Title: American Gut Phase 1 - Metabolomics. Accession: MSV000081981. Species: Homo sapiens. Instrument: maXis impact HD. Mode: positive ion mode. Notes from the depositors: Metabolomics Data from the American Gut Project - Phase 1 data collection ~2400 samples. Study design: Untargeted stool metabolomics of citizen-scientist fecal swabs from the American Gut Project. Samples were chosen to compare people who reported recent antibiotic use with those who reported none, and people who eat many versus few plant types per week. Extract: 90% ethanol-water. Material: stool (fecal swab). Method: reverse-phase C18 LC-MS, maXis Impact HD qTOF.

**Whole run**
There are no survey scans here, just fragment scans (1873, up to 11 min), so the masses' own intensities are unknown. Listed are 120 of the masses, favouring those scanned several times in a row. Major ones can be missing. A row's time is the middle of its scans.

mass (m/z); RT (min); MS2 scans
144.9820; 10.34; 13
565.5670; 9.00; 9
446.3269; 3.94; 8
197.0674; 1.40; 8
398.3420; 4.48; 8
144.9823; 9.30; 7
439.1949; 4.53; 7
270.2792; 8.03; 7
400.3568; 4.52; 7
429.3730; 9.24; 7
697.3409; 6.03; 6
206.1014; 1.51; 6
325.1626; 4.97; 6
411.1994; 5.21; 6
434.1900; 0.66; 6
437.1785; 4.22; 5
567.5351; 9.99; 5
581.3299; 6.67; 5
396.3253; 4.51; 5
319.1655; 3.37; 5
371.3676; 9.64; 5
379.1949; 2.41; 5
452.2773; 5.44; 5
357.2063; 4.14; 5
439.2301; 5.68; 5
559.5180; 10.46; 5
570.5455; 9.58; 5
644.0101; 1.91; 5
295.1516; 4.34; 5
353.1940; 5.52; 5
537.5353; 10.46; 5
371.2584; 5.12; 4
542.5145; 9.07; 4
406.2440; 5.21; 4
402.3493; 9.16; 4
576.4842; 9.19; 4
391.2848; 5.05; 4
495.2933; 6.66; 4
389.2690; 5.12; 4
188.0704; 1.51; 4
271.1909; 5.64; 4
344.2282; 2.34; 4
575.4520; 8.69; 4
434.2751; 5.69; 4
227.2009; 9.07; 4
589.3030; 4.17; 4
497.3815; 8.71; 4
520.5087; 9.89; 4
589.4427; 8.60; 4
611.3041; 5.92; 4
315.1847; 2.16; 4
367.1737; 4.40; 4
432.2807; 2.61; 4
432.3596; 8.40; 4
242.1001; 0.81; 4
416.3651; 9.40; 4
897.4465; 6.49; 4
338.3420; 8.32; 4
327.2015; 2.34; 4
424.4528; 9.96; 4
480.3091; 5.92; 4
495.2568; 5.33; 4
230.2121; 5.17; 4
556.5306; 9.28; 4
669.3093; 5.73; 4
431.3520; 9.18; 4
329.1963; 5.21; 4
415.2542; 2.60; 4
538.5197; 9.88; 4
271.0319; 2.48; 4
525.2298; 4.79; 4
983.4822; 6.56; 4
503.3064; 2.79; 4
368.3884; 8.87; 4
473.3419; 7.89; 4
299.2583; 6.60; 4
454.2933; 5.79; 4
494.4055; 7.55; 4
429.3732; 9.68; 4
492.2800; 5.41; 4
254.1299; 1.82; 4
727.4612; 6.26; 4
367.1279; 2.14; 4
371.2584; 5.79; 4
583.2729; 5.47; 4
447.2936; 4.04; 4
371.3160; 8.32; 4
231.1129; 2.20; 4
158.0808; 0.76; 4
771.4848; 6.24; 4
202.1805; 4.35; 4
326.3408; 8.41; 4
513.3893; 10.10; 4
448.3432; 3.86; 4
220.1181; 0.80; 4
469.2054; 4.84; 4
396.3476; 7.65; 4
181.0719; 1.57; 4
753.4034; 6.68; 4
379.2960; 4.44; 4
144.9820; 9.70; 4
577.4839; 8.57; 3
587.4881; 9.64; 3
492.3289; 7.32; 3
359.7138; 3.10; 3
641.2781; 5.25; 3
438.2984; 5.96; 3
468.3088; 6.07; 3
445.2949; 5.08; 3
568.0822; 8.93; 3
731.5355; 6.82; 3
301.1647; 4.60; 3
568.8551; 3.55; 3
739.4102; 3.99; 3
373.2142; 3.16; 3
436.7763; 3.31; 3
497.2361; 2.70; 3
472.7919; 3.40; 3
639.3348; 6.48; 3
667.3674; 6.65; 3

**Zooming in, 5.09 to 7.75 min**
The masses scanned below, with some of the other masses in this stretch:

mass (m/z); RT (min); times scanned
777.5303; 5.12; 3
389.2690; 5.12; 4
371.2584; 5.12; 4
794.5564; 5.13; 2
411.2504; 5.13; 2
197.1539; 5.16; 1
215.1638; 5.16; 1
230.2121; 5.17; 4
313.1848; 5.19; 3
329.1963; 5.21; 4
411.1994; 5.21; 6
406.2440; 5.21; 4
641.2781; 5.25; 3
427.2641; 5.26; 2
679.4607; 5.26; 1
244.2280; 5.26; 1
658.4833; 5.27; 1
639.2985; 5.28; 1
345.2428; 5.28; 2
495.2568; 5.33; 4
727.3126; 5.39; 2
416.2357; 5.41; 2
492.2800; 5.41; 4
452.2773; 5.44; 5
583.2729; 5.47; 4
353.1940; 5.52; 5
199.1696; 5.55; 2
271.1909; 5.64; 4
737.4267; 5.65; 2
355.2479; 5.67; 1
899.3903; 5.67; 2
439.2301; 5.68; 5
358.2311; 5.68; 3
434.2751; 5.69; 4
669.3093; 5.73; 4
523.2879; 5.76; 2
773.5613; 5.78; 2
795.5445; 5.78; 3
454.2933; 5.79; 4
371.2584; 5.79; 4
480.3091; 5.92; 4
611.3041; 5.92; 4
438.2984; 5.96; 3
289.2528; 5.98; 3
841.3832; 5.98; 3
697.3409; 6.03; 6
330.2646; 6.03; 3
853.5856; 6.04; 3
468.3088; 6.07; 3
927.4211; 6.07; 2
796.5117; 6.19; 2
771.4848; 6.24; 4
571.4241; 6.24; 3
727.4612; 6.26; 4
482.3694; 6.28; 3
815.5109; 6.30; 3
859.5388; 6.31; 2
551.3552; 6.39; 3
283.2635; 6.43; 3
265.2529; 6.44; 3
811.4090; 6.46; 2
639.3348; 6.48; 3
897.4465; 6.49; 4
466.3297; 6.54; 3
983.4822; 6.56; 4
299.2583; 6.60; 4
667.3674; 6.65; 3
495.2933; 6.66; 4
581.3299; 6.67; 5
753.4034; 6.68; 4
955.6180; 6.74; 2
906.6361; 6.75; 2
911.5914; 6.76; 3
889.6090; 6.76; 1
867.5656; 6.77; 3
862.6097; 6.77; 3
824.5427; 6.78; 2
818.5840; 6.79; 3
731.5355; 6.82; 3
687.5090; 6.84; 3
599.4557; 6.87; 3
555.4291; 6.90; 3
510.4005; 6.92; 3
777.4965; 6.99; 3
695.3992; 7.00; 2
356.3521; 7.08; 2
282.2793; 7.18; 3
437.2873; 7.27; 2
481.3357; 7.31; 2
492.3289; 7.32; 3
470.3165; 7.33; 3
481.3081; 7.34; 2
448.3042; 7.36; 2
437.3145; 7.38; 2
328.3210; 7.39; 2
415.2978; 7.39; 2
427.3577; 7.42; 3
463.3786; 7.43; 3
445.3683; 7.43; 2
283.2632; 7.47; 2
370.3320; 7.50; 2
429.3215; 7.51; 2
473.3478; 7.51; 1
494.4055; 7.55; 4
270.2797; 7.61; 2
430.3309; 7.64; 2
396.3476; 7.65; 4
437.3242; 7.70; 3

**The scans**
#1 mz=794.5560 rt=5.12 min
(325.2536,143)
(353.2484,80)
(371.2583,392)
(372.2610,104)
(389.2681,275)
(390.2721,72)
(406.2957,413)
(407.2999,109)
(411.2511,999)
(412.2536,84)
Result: Best ion formula, uncertain: C48H76NO8+. Another ion of the same compound would help confirm this. Estimated probability 0.87.
Assigned peaks: m/z 325.2536 C23H33O+; m/z 353.2484 C24H33O2+; m/z 371.2583 C24H35O3+; m/z 389.2681 C24H37O4+; m/z 406.2957 C24H40NO4+

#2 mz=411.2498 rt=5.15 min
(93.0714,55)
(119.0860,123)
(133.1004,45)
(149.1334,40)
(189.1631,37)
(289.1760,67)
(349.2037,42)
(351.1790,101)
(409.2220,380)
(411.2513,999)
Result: Best ion formula, uncertain: C24H36NaO4+. A better scan would help confirm this.

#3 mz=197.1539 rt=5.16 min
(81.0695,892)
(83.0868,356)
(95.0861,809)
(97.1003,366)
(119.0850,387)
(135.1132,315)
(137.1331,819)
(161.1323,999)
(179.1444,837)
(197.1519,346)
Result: The ion is C12H21O2+. Estimated probability 1.00.
Assigned peaks: m/z 81.0695 C6H9+ (loss of C6H12O2); m/z 95.0861 C7H11+ (loss of C5H10O2); m/z 97.1003 C7H13+ (loss of C5H8O2); m/z 119.0850 C9H11+; m/z 137.1331 C10H17+ (loss of C2H4O2); m/z 161.1323 C12H17+ (loss of 2 H2O); m/z 197.1519 C12H21O2+ precursor

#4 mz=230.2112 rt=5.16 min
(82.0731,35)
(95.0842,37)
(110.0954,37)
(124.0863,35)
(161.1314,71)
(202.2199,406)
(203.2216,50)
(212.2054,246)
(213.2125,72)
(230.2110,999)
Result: The ion is C13H28NO2+. A better scan would help confirm this.

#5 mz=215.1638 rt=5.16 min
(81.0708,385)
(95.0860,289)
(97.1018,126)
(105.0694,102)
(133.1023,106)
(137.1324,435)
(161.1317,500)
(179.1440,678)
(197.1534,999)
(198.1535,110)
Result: The ion is C12H23O3+. Another ion of the same compound would help confirm this. Estimated probability 0.98.
Assigned peaks: m/z 81.0708 C6H9+ (loss of C6H14O3); m/z 95.0860 C7H11+ (loss of C5H12O3); m/z 97.1018 C7H13+ (loss of C5H10O3); m/z 105.0694 C8H9+; m/z 133.1023 C10H13+; m/z 137.1324 C10H17+ (loss of C2H6O3); m/z 161.1317 C12H17+ (loss of 3 H2O); m/z 179.1440 C12H19O+ (loss of 2 H2O); m/z 197.1534 C12H21O2+ (loss of H2O)

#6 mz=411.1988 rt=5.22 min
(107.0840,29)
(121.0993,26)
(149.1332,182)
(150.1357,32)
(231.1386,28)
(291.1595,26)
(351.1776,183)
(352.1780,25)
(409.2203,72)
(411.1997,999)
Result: The ion is C19H32NaO8+. A better scan would help confirm this. Estimated probability 0.93.
Assigned peaks: m/z 149.1332 C11H17+; m/z 291.1595 C17H23O4+; m/z 351.1776 C17H28NaO6+ (loss of C2H4O2); m/z 411.1997 C19H32NaO8+ precursor

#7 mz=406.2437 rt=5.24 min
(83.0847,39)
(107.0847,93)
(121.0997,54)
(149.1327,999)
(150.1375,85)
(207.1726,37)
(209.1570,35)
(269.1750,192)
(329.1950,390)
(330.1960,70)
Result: Best ion formula, uncertain: C19H36NO8+. A better scan would help confirm this. Estimated probability 0.86.
Ranked candidates for C19H32O8 [M+NH4]+: icariside B5, CC1=CC(=O)CC(C)(C)C1(O)CCC(C)OC1OC(CO)C(O)C(O)C1O 6%; Rehmaionoside C, CC(=O)C=CC1(O)C(C)(C)CCCC1(C)OC1OC(CO)C(O)C(O)C1O 4%; something else 90%
Assigned peaks: m/z 107.0847 C8H11+; m/z 149.1327 C11H17+; m/z 269.1750 C15H25O4+ (loss of C4H11NO4)

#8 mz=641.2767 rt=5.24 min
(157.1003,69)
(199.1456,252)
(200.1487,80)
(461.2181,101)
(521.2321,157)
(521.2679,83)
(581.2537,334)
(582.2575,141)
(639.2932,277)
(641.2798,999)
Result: Best ion formula, uncertain: C29H46NaO14+. A better scan would help confirm this.

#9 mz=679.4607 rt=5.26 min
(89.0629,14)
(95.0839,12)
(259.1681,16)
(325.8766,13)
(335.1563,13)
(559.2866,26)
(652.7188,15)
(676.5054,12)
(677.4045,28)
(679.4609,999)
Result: Best ion formula, uncertain: C33H68NaO12+. Another ion of the same compound would help confirm this.

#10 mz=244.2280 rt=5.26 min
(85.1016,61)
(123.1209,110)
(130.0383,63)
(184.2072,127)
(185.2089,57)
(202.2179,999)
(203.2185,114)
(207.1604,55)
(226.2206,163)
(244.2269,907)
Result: The ion is C14H30NO2+. A better scan would help confirm this.

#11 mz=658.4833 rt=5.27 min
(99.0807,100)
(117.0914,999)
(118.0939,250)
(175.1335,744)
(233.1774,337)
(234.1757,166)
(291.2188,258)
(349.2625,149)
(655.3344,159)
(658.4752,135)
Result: Low-mass fragments fit 117.0914 C6H13O2+, 99.0807 C6H11O+.

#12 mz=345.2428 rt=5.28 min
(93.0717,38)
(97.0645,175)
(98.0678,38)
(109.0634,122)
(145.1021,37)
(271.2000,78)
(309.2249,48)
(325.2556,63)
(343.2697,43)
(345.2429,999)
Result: Tentatively Testosterone propionate, CCC(=O)OC1CCC2C3CCC4=CC(=O)CCC4(C)C3CCC12C or a related isomer (C22H32O3, [M+H]+).

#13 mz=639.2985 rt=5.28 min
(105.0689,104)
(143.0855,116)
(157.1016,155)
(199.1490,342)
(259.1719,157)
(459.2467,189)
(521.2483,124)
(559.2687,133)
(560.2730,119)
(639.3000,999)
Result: Best ion formula, uncertain: C30H48NaO13+. A better scan would help confirm this.

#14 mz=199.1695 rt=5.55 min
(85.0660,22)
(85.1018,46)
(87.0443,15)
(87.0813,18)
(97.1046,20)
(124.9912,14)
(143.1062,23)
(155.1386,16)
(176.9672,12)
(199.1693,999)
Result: C12H23O2+; most likely C12H22O2 as [M+H]+. No structure assigned. Estimated probability 0.96.
Ranked candidates for C12H22O2 [M+H]+: 2,6-Dimethyl-5-heptenal propyleneglycol acetal, CC(C)=CCCC(C)C1OCC(C)O1 29%; something else 71%
Assigned peaks: m/z 85.1018 C6H13+ (loss of C6H10O2); m/z 87.0443 C4H7O2+ (loss of C8H16); m/z 87.0813 C5H11O+ (loss of C7H12O); m/z 143.1062 C8H15O2+ (loss of C4H8); m/z 199.1693 C12H23O2+ precursor

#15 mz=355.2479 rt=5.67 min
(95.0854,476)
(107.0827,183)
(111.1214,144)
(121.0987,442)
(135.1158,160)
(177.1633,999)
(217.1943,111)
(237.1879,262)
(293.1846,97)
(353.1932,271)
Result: The ion is C20H35O5+. Estimated probability 0.97.
Assigned peaks: m/z 95.0854 C7H11+; m/z 177.1633 C13H21+ (loss of C7H14O5); m/z 217.1943 C16H25+ (loss of C4H10O5)

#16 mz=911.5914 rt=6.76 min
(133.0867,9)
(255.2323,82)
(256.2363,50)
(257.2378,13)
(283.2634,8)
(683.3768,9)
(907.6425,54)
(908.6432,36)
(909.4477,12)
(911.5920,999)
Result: [M+Na]+ of C44H88O17; probably CCCCCCCCCCCCCC(=O)OCCOCCOCCOCCOCCOCCOCCOCCOCCOCCOCCOCCOCCOCCOCCO or a near isomer.

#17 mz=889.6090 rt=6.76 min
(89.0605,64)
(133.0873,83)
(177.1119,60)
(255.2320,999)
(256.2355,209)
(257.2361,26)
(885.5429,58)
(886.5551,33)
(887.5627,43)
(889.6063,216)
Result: Comes out with scan 16, and the two masses fit one molecule, C44H88O17, as [M+Na]+ there and [M+H]+ here. So this ion is probably C44H89O17+.
Assigned peaks: m/z 89.0605 C4H9O2+; m/z 177.1119 C8H17O4+; m/z 255.2320 C16H31O2+; m/z 889.6063 C44H89O17+ precursor

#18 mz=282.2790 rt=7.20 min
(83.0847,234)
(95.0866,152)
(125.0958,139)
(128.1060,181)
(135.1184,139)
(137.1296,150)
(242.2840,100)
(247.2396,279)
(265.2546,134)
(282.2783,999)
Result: The ion is C18H36NO+.

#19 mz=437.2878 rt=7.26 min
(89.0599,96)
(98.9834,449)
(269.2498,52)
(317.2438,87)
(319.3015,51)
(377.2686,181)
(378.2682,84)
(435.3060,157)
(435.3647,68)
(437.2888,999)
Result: Best ion formula, uncertain: C23H42NaO6+. A better scan would help confirm this. Estimated probability 0.81.
Assigned peaks: m/z 377.2686 C23H37O4+; m/z 437.2888 C23H42NaO6+ precursor

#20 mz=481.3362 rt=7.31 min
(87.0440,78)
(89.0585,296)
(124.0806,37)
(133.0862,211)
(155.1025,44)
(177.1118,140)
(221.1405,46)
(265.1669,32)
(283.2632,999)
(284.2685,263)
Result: Low-mass fragments fit 133.0862 C6H13O3+, 87.0440 C4H7O2+. Formula candidates: C24H49O9+, score 0.22.

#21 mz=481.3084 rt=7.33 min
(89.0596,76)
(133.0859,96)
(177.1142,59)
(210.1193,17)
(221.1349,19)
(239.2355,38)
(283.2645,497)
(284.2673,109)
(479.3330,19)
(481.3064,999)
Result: Low-mass fragments fit 133.0859 C6H13O3+, 89.0596 C4H9O2+.

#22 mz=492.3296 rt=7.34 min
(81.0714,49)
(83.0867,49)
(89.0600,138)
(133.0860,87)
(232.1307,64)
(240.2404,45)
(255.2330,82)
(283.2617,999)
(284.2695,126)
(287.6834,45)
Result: Low-mass fragments fit 133.0860 C6H13O3+, 89.0600 C4H9O2+.

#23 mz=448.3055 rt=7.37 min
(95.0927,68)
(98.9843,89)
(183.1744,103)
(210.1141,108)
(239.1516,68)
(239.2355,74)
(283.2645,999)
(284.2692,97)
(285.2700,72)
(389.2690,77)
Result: Best ion formula, uncertain: C26H42NO5+.

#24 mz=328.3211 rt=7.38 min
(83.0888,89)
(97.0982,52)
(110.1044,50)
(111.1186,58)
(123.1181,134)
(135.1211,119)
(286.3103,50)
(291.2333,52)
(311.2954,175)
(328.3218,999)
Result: C20H42NO2+; most likely C20H41NO2 as [M+H]+. No structure assigned.

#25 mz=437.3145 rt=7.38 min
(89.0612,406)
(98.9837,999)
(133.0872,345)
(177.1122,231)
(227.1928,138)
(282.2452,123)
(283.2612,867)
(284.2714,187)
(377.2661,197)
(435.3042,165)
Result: Best ion formula, uncertain: C28H41N2O2+. A better scan would help confirm this.

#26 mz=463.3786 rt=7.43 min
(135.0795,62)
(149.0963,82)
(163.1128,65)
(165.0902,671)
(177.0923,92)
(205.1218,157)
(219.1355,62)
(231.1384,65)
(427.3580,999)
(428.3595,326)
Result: The ion is C29H51O4+. A better scan would help confirm this. Estimated probability 0.96.
Assigned peaks: m/z 149.0963 C10H13O+; m/z 163.1128 C11H15O+; m/z 165.0902 C10H13O2+; m/z 205.1218 C13H17O2+; m/z 231.1384 C15H19O2+; m/z 427.3580 C29H47O2+ (loss of 2 H2O)

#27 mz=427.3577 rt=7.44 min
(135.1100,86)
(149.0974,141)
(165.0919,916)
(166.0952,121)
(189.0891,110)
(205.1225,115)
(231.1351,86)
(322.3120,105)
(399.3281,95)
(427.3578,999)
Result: C29H47O2+; most likely C29H46O2 as [M+H]+. No structure assigned. Estimated probability 0.83. Likely class: Prenol lipids.
Ranked candidates for C29H46O2 [M+H]+: CC(C)=CCCC(C)=CCCC(C)CCCC1(C)CCc2c(C)c(O)c(C)c(C)c2O1 21%; C=CC(C(C)CCC=C(C)CCCC(C)C)C1(C)CCc2c(C)c(O)c(C)c(C)c2O1 15%; Cc1c(C)c2c(c(C)c1O)CCC(C)(CCCC(C)CC=CC(C)C=CCC(C)C)O2 12%; something else 52%
Assigned peaks: m/z 165.0919 C10H13O2+; m/z 205.1225 C13H17O2+; m/z 427.3578 C29H47O2+ precursor

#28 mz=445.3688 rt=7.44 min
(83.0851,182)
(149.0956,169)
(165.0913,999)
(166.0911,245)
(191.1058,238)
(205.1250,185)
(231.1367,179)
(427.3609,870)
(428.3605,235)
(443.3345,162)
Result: The ion is C29H49O3+. A better scan would help confirm this.

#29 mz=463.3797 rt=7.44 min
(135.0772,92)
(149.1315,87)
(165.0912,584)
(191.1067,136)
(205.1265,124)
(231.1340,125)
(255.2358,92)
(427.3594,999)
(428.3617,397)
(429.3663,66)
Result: Best ion formula, uncertain: C29H51O4+. A better scan would help confirm this.

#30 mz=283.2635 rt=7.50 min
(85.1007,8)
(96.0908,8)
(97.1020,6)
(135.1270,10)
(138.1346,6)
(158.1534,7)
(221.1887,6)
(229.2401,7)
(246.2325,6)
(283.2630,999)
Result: The ion is C18H35O2+. A better scan would help confirm this.

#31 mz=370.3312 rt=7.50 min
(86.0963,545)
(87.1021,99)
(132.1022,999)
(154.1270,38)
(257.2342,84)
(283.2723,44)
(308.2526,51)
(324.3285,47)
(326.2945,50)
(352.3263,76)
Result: The ion is C22H44NO3+. A better scan would help confirm this. Estimated probability 0.98.
Assigned peaks: m/z 86.0963 C5H12N+; m/z 132.1022 C6H14NO2+

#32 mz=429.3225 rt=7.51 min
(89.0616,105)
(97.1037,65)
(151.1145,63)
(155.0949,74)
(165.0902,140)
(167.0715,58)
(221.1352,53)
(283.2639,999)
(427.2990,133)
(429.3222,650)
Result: Best ion formula, uncertain: C24H45O6+. A better scan would help confirm this. Estimated probability 0.79.
Assigned peaks: m/z 165.0902 C10H13O2+; m/z 283.2639 C18H35O2+ (loss of C6H10O4); m/z 429.3222 C24H45O6+ precursor

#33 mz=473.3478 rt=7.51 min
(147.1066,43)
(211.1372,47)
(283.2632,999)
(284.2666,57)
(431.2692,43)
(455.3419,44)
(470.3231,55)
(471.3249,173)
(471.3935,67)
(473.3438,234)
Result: The ion is C26H49O7+. Another ion of the same compound would help confirm this. Estimated probability 0.94.
Assigned peaks: m/z 283.2632 C18H35O2+ (loss of C8H14O5); m/z 473.3438 C26H49O7+ precursor

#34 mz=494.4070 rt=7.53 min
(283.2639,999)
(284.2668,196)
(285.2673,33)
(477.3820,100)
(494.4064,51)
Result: The ion is C26H56NO7+. Some main peaks are unassigned, so the spectrum may be mixed.

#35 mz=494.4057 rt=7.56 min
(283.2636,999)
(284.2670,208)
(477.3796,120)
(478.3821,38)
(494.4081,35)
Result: The ion is C26H56NO7+. Some main peaks are unassigned, so the spectrum may be mixed.

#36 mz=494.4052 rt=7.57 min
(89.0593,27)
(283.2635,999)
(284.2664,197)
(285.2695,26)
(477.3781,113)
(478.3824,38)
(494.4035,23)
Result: The ion is C26H56NO7+. Some main peaks are unassigned, so the spectrum may be mixed.

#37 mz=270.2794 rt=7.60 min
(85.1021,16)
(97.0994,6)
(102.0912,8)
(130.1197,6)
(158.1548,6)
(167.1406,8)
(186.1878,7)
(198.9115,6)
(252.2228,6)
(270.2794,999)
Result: Tentatively N-dodecylpentanamide, CCCCCCCCCCCCNC(=O)CCCC or a related isomer (C17H35NO, [M+H]+).

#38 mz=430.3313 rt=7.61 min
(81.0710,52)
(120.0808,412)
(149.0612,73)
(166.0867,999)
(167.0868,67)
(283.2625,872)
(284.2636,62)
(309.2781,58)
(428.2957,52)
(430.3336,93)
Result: The ion is C27H44NO3+. A better scan would help confirm this. Estimated probability 0.97.
Assigned peaks: m/z 120.0808 C8H10N+; m/z 166.0867 C9H12NO2+; m/z 283.2625 C18H35O2+ (loss of C9H9NO); m/z 309.2781 C20H37O2+ (loss of C7H7NO); m/z 430.3336 C27H44NO3+ precursor

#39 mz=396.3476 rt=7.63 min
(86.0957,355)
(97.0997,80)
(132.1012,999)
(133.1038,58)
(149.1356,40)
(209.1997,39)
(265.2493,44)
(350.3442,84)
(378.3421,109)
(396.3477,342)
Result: Tentatively the lipid FA 18:1 amide of leucine (C24H45NO3, [M+H]+). A better scan would help confirm this. Estimated probability 0.54.
Assigned peaks: m/z 86.0957 C5H12N+; m/z 132.1012 C6H14NO2+; m/z 396.3477 C24H46NO3+ precursor

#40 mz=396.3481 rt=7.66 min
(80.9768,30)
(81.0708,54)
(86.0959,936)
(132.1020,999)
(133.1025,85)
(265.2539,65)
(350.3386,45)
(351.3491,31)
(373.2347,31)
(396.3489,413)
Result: Tentatively the lipid FA 18:1 amide of leucine (C24H45NO3, [M+H]+). A better scan would help confirm this. Estimated probability 0.54.
Assigned peaks: m/z 81.0708 C6H9+; m/z 86.0959 C5H12N+; m/z 132.1020 C6H14NO2+; m/z 396.3489 C24H46NO3+ precursor

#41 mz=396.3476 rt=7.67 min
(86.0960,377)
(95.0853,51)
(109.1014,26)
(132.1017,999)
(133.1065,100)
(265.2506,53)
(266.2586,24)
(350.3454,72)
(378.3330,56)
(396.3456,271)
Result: C24H46NO3+; most likely C24H45NO3 as [M+H]+. No structure assigned. Estimated probability 0.98. Likely class: Carboxylic acids and derivatives.
Assigned peaks: m/z 86.0960 C5H12N+; m/z 95.0853 C7H11+; m/z 132.1017 C6H14NO2+; m/z 396.3456 C24H46NO3+ precursor

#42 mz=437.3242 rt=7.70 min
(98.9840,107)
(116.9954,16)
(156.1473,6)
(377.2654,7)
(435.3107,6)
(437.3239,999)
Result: Best ion formula, uncertain: C24H46NaO5+. Another ion of the same compound would help confirm this. Estimated probability 0.58.
Assigned peaks: m/z 377.2654 C21H38NaO4+ (loss of C3H8O); m/z 437.3239 C24H46NaO5+ precursor

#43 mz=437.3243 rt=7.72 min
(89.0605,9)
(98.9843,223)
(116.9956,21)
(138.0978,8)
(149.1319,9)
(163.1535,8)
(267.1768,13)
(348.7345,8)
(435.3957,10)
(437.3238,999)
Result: Best ion formula, uncertain: C24H46NaO5+. Another ion of the same compound would help confirm this. Estimated probability 0.69.
Assigned peaks: m/z 149.1319 C11H17+; m/z 437.3238 C24H46NaO5+ precursor

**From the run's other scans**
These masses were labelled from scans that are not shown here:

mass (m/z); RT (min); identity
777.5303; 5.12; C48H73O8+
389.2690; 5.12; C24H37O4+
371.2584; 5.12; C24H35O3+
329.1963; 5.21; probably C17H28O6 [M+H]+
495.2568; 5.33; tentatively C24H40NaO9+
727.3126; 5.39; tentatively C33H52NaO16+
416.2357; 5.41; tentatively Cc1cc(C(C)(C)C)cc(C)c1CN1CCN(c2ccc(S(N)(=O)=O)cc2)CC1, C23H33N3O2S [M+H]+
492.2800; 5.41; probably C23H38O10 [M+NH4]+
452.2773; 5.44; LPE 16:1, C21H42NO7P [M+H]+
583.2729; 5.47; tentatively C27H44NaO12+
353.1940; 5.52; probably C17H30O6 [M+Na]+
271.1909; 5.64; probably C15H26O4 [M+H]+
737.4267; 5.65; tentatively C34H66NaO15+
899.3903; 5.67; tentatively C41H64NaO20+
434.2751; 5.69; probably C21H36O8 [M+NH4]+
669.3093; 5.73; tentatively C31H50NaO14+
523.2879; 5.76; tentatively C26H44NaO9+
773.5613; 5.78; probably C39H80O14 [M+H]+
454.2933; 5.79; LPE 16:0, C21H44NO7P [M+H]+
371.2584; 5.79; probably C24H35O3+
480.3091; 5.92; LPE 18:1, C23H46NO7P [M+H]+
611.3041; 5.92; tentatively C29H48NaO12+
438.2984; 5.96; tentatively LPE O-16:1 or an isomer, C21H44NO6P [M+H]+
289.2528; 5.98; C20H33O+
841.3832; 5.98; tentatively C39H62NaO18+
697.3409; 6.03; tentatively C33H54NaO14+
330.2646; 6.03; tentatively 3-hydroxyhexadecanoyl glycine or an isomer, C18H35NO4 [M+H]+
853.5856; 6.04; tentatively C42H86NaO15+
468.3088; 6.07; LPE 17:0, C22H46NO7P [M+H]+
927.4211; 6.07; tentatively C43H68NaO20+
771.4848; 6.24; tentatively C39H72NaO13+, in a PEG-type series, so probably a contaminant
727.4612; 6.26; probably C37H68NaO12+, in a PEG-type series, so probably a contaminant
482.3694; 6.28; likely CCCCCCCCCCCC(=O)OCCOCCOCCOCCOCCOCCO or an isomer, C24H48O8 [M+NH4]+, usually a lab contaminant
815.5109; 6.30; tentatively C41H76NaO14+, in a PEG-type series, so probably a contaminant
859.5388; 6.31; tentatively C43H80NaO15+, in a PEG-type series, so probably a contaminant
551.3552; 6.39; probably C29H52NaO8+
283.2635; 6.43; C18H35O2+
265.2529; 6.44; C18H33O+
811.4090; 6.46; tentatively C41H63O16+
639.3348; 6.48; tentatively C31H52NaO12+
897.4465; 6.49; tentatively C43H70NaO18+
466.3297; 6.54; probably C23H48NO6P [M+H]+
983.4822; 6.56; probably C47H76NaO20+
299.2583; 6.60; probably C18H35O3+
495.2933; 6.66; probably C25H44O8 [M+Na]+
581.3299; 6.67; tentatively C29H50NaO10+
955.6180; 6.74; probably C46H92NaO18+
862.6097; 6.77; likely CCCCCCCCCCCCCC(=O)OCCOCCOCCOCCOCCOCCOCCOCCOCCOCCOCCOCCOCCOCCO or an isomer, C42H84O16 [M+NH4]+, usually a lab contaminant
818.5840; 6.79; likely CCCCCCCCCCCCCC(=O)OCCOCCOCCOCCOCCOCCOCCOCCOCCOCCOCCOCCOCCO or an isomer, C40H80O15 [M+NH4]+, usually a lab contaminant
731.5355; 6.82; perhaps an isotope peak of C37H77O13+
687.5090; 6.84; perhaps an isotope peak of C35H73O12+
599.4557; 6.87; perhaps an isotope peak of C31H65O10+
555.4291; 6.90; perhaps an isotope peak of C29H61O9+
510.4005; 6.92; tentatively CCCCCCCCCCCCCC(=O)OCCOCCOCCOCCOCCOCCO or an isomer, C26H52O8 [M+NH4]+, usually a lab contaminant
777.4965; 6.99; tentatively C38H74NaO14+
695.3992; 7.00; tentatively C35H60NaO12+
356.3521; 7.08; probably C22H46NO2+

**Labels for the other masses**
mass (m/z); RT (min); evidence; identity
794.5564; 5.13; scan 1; tentatively C48H76NO8+
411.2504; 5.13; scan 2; tentatively C24H36NaO4+
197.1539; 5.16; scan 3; C12H21O2+
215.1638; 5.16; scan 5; probably C12H23O3+
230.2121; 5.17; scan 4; probably C13H28NO2+
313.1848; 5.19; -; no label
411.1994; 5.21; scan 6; probably C19H32NaO8+
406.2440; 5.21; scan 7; tentatively C19H36NO8+
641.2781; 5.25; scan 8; tentatively C29H46NaO14+
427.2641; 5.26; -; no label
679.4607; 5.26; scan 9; tentatively C33H68NaO12+
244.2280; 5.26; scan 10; probably C14H30NO2+
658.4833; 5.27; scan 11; no label
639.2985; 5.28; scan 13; tentatively C30H48NaO13+
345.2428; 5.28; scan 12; tentatively Testosterone propionate or an isomer, C22H32O3 [M+H]+
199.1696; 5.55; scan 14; probably C12H22O2 [M+H]+
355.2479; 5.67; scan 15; C20H35O5+
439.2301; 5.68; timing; probably [M+Na]+ of the molecule that gives 434.2751 (C21H36O8)
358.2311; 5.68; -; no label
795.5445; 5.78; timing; probably [M+Na]+ of the molecule that gives 773.5613 (C39H80O14)
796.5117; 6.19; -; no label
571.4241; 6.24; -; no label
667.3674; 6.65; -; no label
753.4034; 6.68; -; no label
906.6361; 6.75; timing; probably [M+NH4]+ of the molecule that gives 911.5914 (C44H88O17), usually a lab contaminant
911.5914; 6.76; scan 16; likely CCCCCCCCCCCCCC(=O)OCCOCCOCCOCCOCCOCCOCCOCCOCCOCCOCCOCCOCCOCCOCCO or an isomer, C44H88O17 [M+Na]+, usually a lab contaminant
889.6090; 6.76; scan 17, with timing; probably [M+H]+ of the molecule that gives 911.5914 (C44H88O17), usually a lab contaminant
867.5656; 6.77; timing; probably [M+Na]+ of the molecule that gives 862.6097 (C42H84O16), usually a lab contaminant
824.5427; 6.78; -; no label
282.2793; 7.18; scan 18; probably C18H36NO+
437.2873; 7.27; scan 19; tentatively C23H42NaO6+
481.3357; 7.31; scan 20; no label
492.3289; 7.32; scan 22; no label
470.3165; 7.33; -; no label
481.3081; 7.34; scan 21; no label
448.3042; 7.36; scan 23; tentatively C26H42NO5+
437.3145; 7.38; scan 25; tentatively C28H41N2O2+
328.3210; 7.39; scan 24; probably C20H41NO2 [M+H]+
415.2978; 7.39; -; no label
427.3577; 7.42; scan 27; probably C29H46O2 [M+H]+
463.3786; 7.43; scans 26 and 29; probably C29H51O4+
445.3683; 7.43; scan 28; probably C29H49O3+
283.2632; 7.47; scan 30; probably C18H35O2+
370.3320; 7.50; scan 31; probably C22H44NO3+
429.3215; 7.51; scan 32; tentatively C24H45O6+
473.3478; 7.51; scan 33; probably C26H49O7+
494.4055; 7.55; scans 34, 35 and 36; probably C26H56NO7+ (the spectrum may be mixed)
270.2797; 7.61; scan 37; tentatively N-dodecylpentanamide or an isomer, C17H35NO [M+H]+
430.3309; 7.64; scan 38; probably C27H44NO3+
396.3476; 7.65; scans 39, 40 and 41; tentatively FA 18:1 amide of leucine, C24H45NO3 [M+H]+
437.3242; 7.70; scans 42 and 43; tentatively C24H46NaO5+

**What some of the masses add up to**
- At 5.69 min, 2 masses probably come from one molecule, C21H36O8: 434.2751 [M+NH4]+ and 439.2301 [M+Na]+.
- At 5.78 min, 2 masses probably come from one molecule, C39H80O14: 773.5613 [M+H]+ and 795.5445 [M+Na]+.
- At 6.76 min, 3 masses probably come from one molecule, likely CCCCCCCCCCCCCC(=O)OCCOCCOCCOCCOCCOCCOCCOCCOCCOCCOCCOCCOCCOCCOCCO or an isomer (C44H88O17), usually a lab contaminant: 911.5914 [M+Na]+, 889.6090 [M+H]+ and 906.6361 [M+NH4]+.
- At 6.77 min, 2 masses probably come from one molecule, likely CCCCCCCCCCCCCC(=O)OCCOCCOCCOCCOCCOCCOCCOCCOCCOCCOCCOCCOCCOCCO or an isomer (C42H84O16), usually a lab contaminant: 862.6097 [M+NH4]+ and 867.5656 [M+Na]+.